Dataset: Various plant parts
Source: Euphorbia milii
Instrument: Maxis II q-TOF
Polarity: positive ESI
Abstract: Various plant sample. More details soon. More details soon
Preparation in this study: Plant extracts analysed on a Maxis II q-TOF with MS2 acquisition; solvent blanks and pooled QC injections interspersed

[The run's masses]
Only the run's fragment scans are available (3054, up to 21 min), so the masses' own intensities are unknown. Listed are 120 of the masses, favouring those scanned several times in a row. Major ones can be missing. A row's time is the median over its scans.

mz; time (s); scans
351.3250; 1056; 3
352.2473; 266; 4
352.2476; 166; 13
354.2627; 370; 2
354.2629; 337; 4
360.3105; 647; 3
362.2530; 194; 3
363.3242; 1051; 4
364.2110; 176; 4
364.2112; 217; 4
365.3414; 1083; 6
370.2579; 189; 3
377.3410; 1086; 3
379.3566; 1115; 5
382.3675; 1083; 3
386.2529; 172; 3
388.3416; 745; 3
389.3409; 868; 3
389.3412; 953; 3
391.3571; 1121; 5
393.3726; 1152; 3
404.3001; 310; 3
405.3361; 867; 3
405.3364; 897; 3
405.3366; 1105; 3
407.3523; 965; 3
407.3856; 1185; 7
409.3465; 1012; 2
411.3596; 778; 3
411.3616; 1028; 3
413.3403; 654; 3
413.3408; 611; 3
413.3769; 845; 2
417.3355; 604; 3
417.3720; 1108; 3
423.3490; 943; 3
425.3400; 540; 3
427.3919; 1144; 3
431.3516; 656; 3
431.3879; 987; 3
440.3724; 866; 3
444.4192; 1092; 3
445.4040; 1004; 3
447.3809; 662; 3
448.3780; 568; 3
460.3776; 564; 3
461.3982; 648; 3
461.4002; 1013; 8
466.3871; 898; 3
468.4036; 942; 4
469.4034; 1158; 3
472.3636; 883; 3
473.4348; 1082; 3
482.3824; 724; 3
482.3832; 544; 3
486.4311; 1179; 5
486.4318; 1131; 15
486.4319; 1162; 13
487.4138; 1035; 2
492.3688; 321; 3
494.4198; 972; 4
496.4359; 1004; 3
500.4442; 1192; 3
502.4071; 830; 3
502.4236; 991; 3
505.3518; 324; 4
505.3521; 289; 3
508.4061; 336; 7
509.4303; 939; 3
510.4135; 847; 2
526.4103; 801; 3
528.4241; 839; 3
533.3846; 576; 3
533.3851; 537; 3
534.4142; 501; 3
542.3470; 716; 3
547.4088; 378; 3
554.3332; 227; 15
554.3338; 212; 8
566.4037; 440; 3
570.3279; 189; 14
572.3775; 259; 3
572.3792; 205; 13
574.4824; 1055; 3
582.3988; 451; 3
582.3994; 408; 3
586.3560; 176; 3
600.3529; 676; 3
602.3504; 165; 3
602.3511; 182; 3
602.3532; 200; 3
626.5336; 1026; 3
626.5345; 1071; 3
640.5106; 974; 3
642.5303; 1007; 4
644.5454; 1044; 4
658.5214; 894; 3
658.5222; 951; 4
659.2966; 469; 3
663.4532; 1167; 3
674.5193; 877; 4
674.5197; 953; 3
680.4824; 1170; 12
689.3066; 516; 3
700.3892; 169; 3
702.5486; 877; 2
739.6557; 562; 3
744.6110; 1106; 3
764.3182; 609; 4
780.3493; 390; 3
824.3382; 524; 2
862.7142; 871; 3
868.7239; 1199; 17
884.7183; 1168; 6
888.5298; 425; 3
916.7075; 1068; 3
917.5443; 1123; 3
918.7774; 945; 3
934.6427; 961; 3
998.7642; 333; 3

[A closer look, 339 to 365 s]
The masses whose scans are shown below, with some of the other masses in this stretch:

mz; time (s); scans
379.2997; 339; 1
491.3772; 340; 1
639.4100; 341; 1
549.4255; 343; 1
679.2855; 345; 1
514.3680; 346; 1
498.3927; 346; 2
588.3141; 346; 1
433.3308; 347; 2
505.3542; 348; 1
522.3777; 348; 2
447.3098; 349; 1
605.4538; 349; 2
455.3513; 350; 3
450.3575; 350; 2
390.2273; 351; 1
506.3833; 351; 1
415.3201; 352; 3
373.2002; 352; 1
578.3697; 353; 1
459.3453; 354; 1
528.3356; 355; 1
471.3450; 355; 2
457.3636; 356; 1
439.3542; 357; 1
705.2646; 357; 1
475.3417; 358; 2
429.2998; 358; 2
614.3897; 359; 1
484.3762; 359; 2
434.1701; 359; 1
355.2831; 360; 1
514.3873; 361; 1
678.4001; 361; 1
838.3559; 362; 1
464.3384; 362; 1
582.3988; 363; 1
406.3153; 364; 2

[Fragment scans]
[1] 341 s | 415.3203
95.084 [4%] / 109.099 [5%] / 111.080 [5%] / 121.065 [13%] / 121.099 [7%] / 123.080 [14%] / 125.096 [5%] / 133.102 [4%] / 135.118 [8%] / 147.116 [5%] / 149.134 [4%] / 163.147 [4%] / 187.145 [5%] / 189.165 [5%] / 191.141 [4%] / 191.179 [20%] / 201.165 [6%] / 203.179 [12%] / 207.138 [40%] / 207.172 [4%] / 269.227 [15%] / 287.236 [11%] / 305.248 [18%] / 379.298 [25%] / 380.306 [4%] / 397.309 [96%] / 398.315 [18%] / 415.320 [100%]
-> Ion formula C27H43O3+; adduct and structure open.
Annotated peaks:
415.320: C27H43O3+ precursor
397.309: C27H41O2+
379.298: C27H39O+
305.248: C20H33O2+
287.236: C20H31O+
269.227: C20H29+
207.172: C14H23O+
207.138: C13H19O2+
203.179: C15H23+
201.165: C15H21+
191.179: C14H23+
189.165: C14H21+
163.147: C12H19+
147.116: C11H15+
135.118: C10H15+
125.096: C8H13O+
123.080: C8H11O+
121.065: C8H9O+
111.080: C7H11O+
109.099: C8H13+
95.084: C7H11+

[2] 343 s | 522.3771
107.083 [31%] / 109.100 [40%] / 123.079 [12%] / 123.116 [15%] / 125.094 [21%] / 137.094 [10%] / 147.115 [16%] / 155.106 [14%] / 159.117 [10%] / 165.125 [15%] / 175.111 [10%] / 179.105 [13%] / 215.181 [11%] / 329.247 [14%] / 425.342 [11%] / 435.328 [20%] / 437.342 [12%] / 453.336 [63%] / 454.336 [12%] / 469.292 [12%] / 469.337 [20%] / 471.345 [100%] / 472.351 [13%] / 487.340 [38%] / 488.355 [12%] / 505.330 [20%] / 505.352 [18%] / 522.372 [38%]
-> Ion formula probably C30H52NO6+.

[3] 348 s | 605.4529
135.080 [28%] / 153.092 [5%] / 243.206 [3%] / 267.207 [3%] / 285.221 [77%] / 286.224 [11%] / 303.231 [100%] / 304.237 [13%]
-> Ion formula C40H61O4+; adduct and structure open.
Annotated peaks:
303.231: C20H31O2+
285.221: C20H29O+
153.092: C9H13O2+
135.080: C9H11O+

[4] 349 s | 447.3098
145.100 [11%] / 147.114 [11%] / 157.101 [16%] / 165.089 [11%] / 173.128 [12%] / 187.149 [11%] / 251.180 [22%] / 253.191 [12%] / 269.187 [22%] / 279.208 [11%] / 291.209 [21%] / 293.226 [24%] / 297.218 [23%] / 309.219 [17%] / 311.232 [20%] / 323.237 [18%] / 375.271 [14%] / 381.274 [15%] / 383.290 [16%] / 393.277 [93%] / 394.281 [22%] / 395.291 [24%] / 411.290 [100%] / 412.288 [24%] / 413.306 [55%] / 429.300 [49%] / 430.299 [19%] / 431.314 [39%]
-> Ion formula probably C27H43O5+.
Annotated peaks:
429.300: C27H41O4+
411.290: C27H39O3+
393.277: C27H37O2+
383.290: C26H39O2+
381.274: C26H37O2+
375.271: C27H35O+
297.218: C21H29O+
269.187: C19H25O+
187.149: C14H19+
165.089: C10H13O2+
157.101: C12H13+
145.100: C11H13+
Candidates for C27H42O5 [M+H]+, with the chance of each:
CC(CCC(=O)O)C1CCC2(C)C3C(=O)CC4C(C)(C)C(O)CCC4(C)C3C(=O)CC12C 15%
none of these 85%

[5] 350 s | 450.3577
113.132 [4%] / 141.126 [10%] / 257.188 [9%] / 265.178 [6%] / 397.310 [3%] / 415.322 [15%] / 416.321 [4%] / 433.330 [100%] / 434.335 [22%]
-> Ion formula C27H48NO4+; adduct and structure open.
Annotated peaks:
433.330: C27H45O4+
415.322: C27H43O3+
265.178: C16H25O3+
141.126: C9H17O+
113.132: C8H17+

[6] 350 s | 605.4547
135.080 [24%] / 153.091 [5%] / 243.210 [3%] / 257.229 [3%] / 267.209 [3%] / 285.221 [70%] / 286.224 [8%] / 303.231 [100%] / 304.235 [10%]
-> Ion formula C40H61O4+; adduct and structure open.
Annotated peaks:
303.231: C20H31O2+
285.221: C20H29O+
153.091: C9H13O2+
135.080: C9H11O+

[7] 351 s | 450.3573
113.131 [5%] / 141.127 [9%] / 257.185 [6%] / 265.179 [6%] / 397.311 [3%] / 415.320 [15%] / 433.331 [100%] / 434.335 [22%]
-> Likely formula C27H44O4 ([M+NH4]+, ion C27H48NO4+).
Annotated peaks:
433.331: C27H45O4+
415.320: C27H43O3+
265.179: C16H25O3+
141.127: C9H17O+
113.131: C8H17+

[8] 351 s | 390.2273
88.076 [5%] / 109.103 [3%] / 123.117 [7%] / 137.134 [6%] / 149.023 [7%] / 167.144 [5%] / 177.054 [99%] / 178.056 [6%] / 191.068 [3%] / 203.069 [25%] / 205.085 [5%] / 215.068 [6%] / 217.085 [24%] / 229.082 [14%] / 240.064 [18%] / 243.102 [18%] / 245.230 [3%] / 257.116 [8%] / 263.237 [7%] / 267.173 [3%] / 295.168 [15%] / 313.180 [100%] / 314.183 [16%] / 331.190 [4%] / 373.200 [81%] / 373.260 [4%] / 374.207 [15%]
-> Ion formula probably C22H32NO5+.
Annotated peaks:
373.200: C22H29O5+
313.180: C20H25O3+
295.168: C20H23O2+
257.116: C16H17O3+
243.102: C15H15O3+
217.085: C13H13O3+
215.068: C13H11O3+
205.085: C12H13O3+
203.069: C12H11O3+
177.054: C10H9O3+
167.144: C11H19O+
149.023: C8H5O3+
123.117: C9H15+

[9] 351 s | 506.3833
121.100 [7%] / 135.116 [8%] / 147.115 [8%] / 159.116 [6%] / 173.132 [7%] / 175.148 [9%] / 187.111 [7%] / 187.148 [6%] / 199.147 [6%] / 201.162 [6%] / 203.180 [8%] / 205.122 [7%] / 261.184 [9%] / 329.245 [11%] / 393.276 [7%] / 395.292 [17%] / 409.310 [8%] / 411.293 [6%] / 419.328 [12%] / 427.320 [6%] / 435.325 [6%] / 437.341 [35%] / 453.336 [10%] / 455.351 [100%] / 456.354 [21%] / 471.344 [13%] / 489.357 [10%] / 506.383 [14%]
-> Ion formula probably C30H52NO5+.

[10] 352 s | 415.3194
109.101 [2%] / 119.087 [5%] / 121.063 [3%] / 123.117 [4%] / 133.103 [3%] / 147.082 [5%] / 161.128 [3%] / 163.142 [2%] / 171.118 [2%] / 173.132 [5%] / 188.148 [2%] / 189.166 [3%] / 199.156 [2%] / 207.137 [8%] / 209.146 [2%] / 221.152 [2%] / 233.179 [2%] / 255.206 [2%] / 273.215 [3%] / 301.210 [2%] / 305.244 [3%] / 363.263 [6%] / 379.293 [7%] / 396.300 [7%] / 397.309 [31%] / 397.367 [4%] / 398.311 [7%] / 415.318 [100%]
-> Ion formula C27H43O3+; adduct and structure open.
Annotated peaks:
415.318: C27H43O3+ precursor
397.309: C27H41O2+
363.263: C26H35O+
305.244: C20H33O2+
221.152: C14H21O2+
207.137: C13H19O2+
189.166: C14H21+
173.132: C13H17+
171.118: C13H15+
147.082: C10H11O+
123.117: C9H15+
121.063: C8H9O+
119.087: C9H11+
109.101: C8H13+

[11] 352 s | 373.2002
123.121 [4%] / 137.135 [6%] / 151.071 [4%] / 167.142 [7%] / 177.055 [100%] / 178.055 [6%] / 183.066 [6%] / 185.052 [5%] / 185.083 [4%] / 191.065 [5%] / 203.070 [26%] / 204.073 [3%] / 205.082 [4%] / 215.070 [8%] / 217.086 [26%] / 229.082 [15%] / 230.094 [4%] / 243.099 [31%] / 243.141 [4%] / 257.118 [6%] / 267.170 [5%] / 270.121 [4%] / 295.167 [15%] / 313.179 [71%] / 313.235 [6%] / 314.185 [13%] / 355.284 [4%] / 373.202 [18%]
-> Likely formula C22H28O5 ([M+H]+, ion C22H29O5+).
Annotated peaks:
373.202: C22H29O5+ precursor
313.179: C20H25O3+
295.167: C20H23O2+
257.118: C16H17O3+
243.099: C15H15O3+
217.086: C13H13O3+
215.070: C13H11O3+
203.070: C12H11O3+
183.066: C9H11O4+
177.055: C10H9O3+
167.142: C11H19O+

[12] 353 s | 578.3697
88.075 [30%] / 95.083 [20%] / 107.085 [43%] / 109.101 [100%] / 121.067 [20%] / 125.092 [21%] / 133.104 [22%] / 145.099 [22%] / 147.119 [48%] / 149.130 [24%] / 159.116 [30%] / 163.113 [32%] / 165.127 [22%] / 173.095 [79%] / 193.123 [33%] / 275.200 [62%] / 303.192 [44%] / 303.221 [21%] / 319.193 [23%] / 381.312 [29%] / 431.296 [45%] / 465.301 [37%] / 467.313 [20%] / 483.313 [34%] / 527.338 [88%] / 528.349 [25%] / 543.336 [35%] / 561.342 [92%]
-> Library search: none. Ranked ion formulas (unconfirmed): C32H52NO8+, score 0.60. Assuming C32H52NO8+: assigned product ions: 561.342 C32H49O8+, 543.336 C32H47O7+, 528.349 C28H50NO8+, 483.313 C30H43O5+, 467.313 C30H43O4+, 465.301 C30H41O4+, 381.312 C27H41O+, 319.193 C19H27O4+, 303.192 C19H27O3+, 275.200 C18H27O2+, 193.123 C12H17O2+, 173.095 C12H13O+, 165.127 C11H17O+, 163.113 C11H15O+, 159.116 C12H15+, 109.101 C8H13+, 107.085 C8H11+. Mass differences fit NH3 to 561.342, H2O + NH3 to 543.336.

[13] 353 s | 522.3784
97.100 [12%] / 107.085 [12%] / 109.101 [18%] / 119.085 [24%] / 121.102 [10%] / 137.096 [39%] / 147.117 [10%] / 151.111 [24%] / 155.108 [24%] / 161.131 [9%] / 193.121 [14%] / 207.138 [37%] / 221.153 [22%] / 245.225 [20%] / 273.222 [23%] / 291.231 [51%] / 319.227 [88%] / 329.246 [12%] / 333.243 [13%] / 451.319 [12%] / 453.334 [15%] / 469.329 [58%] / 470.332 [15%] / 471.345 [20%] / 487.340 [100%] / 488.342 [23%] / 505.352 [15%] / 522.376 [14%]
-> Likely formula C30H48O6 ([M+NH4]+, ion C30H52NO6+). A better scan would help confirm this.
Annotated peaks:
522.376: C30H52NO6+ precursor
505.352: C30H49O6+
487.340: C30H47O5+
469.329: C30H45O4+
451.319: C30H43O3+
333.243: C21H33O3+
329.246: C22H33O2+
319.227: C20H31O3+
291.231: C19H31O2+
273.222: C19H29O+
245.225: C18H29+
221.153: C14H21O2+
207.138: C13H19O2+
193.121: C12H17O2+
155.108: C9H15O2+
151.111: C10H15O+
147.117: C11H15+
137.096: C9H13O+
119.085: C9H11+
109.101: C8H13+
107.085: C8H11+
97.100: C7H13+

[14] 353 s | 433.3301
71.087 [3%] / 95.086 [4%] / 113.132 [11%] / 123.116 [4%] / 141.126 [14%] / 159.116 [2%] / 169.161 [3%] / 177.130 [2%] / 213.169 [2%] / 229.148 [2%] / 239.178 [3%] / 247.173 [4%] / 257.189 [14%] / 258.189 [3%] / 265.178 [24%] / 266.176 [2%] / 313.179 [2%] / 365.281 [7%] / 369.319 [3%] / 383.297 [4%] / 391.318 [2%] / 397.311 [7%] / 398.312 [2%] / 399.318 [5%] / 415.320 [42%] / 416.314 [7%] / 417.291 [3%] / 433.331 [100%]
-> Ion formula probably C27H45O4+.
Annotated peaks:
433.331: C27H45O4+ precursor
415.320: C27H43O3+
397.311: C27H41O2+
391.318: C25H43O3+
383.297: C26H39O2+
369.319: C26H41O+
365.281: C26H37O+
265.178: C16H25O3+
257.189: C18H25O+
159.116: C12H15+
141.126: C9H17O+
123.116: C9H15+
113.132: C8H17+
95.086: C7H11+

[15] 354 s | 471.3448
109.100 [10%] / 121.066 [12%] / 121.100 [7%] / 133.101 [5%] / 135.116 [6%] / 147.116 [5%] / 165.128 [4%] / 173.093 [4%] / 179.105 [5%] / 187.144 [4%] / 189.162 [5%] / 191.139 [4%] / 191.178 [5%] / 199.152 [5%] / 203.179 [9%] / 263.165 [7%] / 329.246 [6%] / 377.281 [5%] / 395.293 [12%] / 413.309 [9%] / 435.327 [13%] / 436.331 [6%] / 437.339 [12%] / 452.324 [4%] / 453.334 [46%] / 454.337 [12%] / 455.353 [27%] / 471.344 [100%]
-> Ion formula probably C30H47O4+.
Annotated peaks:
471.344: C30H47O4+ precursor
453.334: C30H45O3+
435.327: C30H43O2+
413.309: C27H41O3+
395.293: C27H39O2+
377.281: C27H37O+
329.246: C22H33O2+
263.165: C16H23O3+
203.179: C15H23+
191.178: C14H23+
189.162: C14H21+
179.105: C11H15O2+
165.128: C11H17O+
147.116: C11H15+
135.116: C10H15+
121.066: C8H9O+
109.100: C8H13+

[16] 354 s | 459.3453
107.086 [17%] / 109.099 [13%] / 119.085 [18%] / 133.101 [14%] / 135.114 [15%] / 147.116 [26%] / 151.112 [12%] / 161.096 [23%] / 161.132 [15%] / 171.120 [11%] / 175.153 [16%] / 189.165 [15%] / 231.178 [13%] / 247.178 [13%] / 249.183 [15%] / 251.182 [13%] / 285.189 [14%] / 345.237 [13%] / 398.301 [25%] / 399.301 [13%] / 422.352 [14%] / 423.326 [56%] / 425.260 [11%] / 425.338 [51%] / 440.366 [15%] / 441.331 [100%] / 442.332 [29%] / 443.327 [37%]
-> Ion formula probably C29H47O4+.
Annotated peaks:
441.331: C29H45O3+
423.326: C29H43O2+
251.182: C19H23+
249.183: C16H25O2+
189.165: C14H21+
161.096: C11H13O+
151.112: C10H15O+
147.116: C11H15+
119.085: C9H11+
107.086: C8H11+

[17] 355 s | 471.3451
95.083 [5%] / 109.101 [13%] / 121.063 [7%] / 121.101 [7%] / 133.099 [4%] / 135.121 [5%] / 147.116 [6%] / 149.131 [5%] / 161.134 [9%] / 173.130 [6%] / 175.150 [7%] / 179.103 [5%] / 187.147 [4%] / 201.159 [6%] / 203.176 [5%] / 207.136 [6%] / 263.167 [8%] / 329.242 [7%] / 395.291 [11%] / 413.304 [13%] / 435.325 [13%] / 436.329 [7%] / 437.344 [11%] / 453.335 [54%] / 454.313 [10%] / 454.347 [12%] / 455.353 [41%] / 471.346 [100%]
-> Ion formula C30H47O4+; adduct and structure open.
Annotated peaks:
471.346: C30H47O4+ precursor
453.335: C30H45O3+
435.325: C30H43O2+
413.304: C27H41O3+
395.291: C27H39O2+
263.167: C16H23O3+
207.136: C13H19O2+
187.147: C14H19+
147.116: C11H15+
121.063: C8H9O+
109.101: C8H13+

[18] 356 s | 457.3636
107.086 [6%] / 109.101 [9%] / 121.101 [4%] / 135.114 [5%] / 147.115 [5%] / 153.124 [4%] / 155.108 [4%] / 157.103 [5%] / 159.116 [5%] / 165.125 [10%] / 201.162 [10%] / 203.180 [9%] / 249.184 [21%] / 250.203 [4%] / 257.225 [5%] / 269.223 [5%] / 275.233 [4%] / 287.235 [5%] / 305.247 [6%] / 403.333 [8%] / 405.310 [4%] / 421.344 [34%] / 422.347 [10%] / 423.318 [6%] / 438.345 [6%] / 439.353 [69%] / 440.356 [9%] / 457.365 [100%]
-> Likely formula C30H48O3 ([M+H]+, ion C30H49O3+).
Annotated peaks:
457.365: C30H49O3+ precursor
439.353: C30H47O2+
421.344: C30H45O+
405.310: C29H41O+
403.333: C30H43+
305.247: C20H33O2+
287.235: C20H31O+
275.233: C19H31O+
269.223: C20H29+
257.225: C19H29+
249.184: C16H25O2+
203.180: C15H23+
201.162: C15H21+
159.116: C12H15+
155.108: C9H15O2+
147.115: C11H15+
109.101: C8H13+
107.086: C8H11+

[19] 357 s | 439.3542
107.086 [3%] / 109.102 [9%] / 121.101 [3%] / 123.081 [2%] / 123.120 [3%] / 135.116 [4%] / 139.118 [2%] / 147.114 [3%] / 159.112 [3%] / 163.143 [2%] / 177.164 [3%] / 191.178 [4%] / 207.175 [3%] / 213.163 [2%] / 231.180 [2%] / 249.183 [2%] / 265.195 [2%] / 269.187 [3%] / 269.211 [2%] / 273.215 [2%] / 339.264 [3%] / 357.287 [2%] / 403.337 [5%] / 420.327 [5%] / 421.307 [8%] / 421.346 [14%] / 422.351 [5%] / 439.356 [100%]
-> Ion formula probably C30H47O2+.
Annotated peaks:
439.356: C30H47O2+ precursor
421.346: C30H45O+
403.337: C30H43+
339.264: C24H35O+
269.187: C19H25O+
265.195: C20H25+
249.183: C16H25O2+
213.163: C16H21+
207.175: C14H23O+
191.178: C14H23+
177.164: C13H21+
135.116: C10H15+
123.081: C8H11O+
109.102: C8H13+
107.086: C8H11+

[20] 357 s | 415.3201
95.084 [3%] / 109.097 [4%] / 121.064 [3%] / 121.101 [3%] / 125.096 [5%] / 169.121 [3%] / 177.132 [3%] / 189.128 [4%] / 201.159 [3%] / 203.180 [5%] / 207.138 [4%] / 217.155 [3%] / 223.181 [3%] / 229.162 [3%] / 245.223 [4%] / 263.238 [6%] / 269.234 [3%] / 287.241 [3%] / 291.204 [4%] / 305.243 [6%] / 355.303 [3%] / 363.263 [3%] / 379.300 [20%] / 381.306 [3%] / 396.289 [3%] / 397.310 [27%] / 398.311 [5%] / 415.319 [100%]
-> Ion formula C27H43O3+; adduct and structure open.
Annotated peaks:
415.319: C27H43O3+ precursor
397.310: C27H41O2+
379.300: C27H39O+
363.263: C26H35O+
355.303: C25H39O+
305.243: C20H33O2+
263.238: C18H31O+
207.138: C13H19O2+
203.180: C15H23+
189.128: C13H17O+
169.121: C10H17O2+
125.096: C8H13O+
121.064: C8H9O+
95.084: C7H11+
Candidates, with the chance of each:
Calcitetrol, C=C1C(=CC=C2CCCC3(C)C2CCC3C(C)CCC(O)C(C)(C)O)CC(O)CC1O as [M+H-H2O]+ 6%
delta7-Dafachronic acid, CC(CCCC(C)C1CCC2C3=CCC4CC(=O)CCC4(C)C3CCC21C)C(=O)O as [M+H]+ 6%
25-hydroxy-24-oxocalciol, C=C1CCC(O)CC1=CC=C1CCCC2(C)C1CCC2C(C)CCC(=O)C(C)(C)O as [M+H]+ 3%
CC(CCCC(C)C1CCC2C3CCC4=CCCC(=O)C4(C)C3CCC12C)C(=O)O as [M+H]+ 3%
none of these 82%

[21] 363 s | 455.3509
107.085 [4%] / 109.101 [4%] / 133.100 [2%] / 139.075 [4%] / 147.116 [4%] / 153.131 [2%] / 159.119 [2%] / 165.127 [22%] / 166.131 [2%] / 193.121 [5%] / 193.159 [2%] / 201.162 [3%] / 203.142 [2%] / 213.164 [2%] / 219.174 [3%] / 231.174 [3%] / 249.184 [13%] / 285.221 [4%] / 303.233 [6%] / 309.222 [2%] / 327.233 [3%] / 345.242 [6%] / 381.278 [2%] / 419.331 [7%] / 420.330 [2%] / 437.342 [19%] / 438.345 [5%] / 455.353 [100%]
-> Ion formula C30H47O3+; adduct and structure open.
Annotated peaks:
455.353: C30H47O3+ precursor
437.342: C30H45O2+
419.331: C30H43O+
381.278: C26H37O2+
345.242: C22H33O3+
327.233: C22H31O2+
309.222: C22H29O+
303.233: C20H31O2+
285.221: C20H29O+
249.184: C16H25O2+
231.174: C16H23O+
219.174: C15H23O+
213.164: C16H21+
203.142: C14H19O+
201.162: C15H21+
193.159: C13H21O+
193.121: C12H17O2+
165.127: C11H17O+
147.116: C11H15+
139.075: C8H11O2+
109.101: C8H13+
107.085: C8H11+

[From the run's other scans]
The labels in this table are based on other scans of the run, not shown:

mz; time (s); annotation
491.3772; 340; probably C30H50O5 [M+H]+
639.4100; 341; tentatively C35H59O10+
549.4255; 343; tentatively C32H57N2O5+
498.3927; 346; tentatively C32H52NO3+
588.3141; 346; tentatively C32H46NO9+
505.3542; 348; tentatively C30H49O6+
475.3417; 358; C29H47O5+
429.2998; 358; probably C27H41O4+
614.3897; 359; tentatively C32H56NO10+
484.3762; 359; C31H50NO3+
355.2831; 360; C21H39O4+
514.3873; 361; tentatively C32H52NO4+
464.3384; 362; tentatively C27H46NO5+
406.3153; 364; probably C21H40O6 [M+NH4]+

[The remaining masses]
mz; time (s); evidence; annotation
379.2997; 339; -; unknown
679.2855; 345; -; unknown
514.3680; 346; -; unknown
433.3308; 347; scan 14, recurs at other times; tentatively C27H45O4+ (perhaps background, or a peak's tail)
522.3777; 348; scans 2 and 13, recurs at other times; probably C30H48O6 [M+NH4]+ (perhaps background, or a peak's tail)
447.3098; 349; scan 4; tentatively C27H43O5+
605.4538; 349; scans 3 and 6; C40H61O4+
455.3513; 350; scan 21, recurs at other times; C30H47O3+ (perhaps background, or a peak's tail)
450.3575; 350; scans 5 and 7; probably C27H44O4 [M+NH4]+
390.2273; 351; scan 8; tentatively C22H32NO5+
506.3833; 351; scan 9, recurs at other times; tentatively C30H52NO5+ (perhaps background, or a peak's tail)
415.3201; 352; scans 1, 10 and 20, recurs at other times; C27H43O3+ (perhaps background, or a peak's tail)
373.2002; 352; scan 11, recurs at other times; probably C22H28O5 [M+H]+ (perhaps background, or a peak's tail)
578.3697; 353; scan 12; unknown
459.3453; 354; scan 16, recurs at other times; tentatively C29H47O4+ (perhaps background, or a peak's tail)
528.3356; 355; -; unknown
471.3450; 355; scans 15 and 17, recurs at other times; tentatively C30H47O4+ (perhaps background, or a peak's tail)
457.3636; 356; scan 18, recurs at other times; probably C30H48O3 [M+H]+ (perhaps background, or a peak's tail)
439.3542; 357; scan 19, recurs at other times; tentatively C30H47O2+ (perhaps background, or a peak's tail)
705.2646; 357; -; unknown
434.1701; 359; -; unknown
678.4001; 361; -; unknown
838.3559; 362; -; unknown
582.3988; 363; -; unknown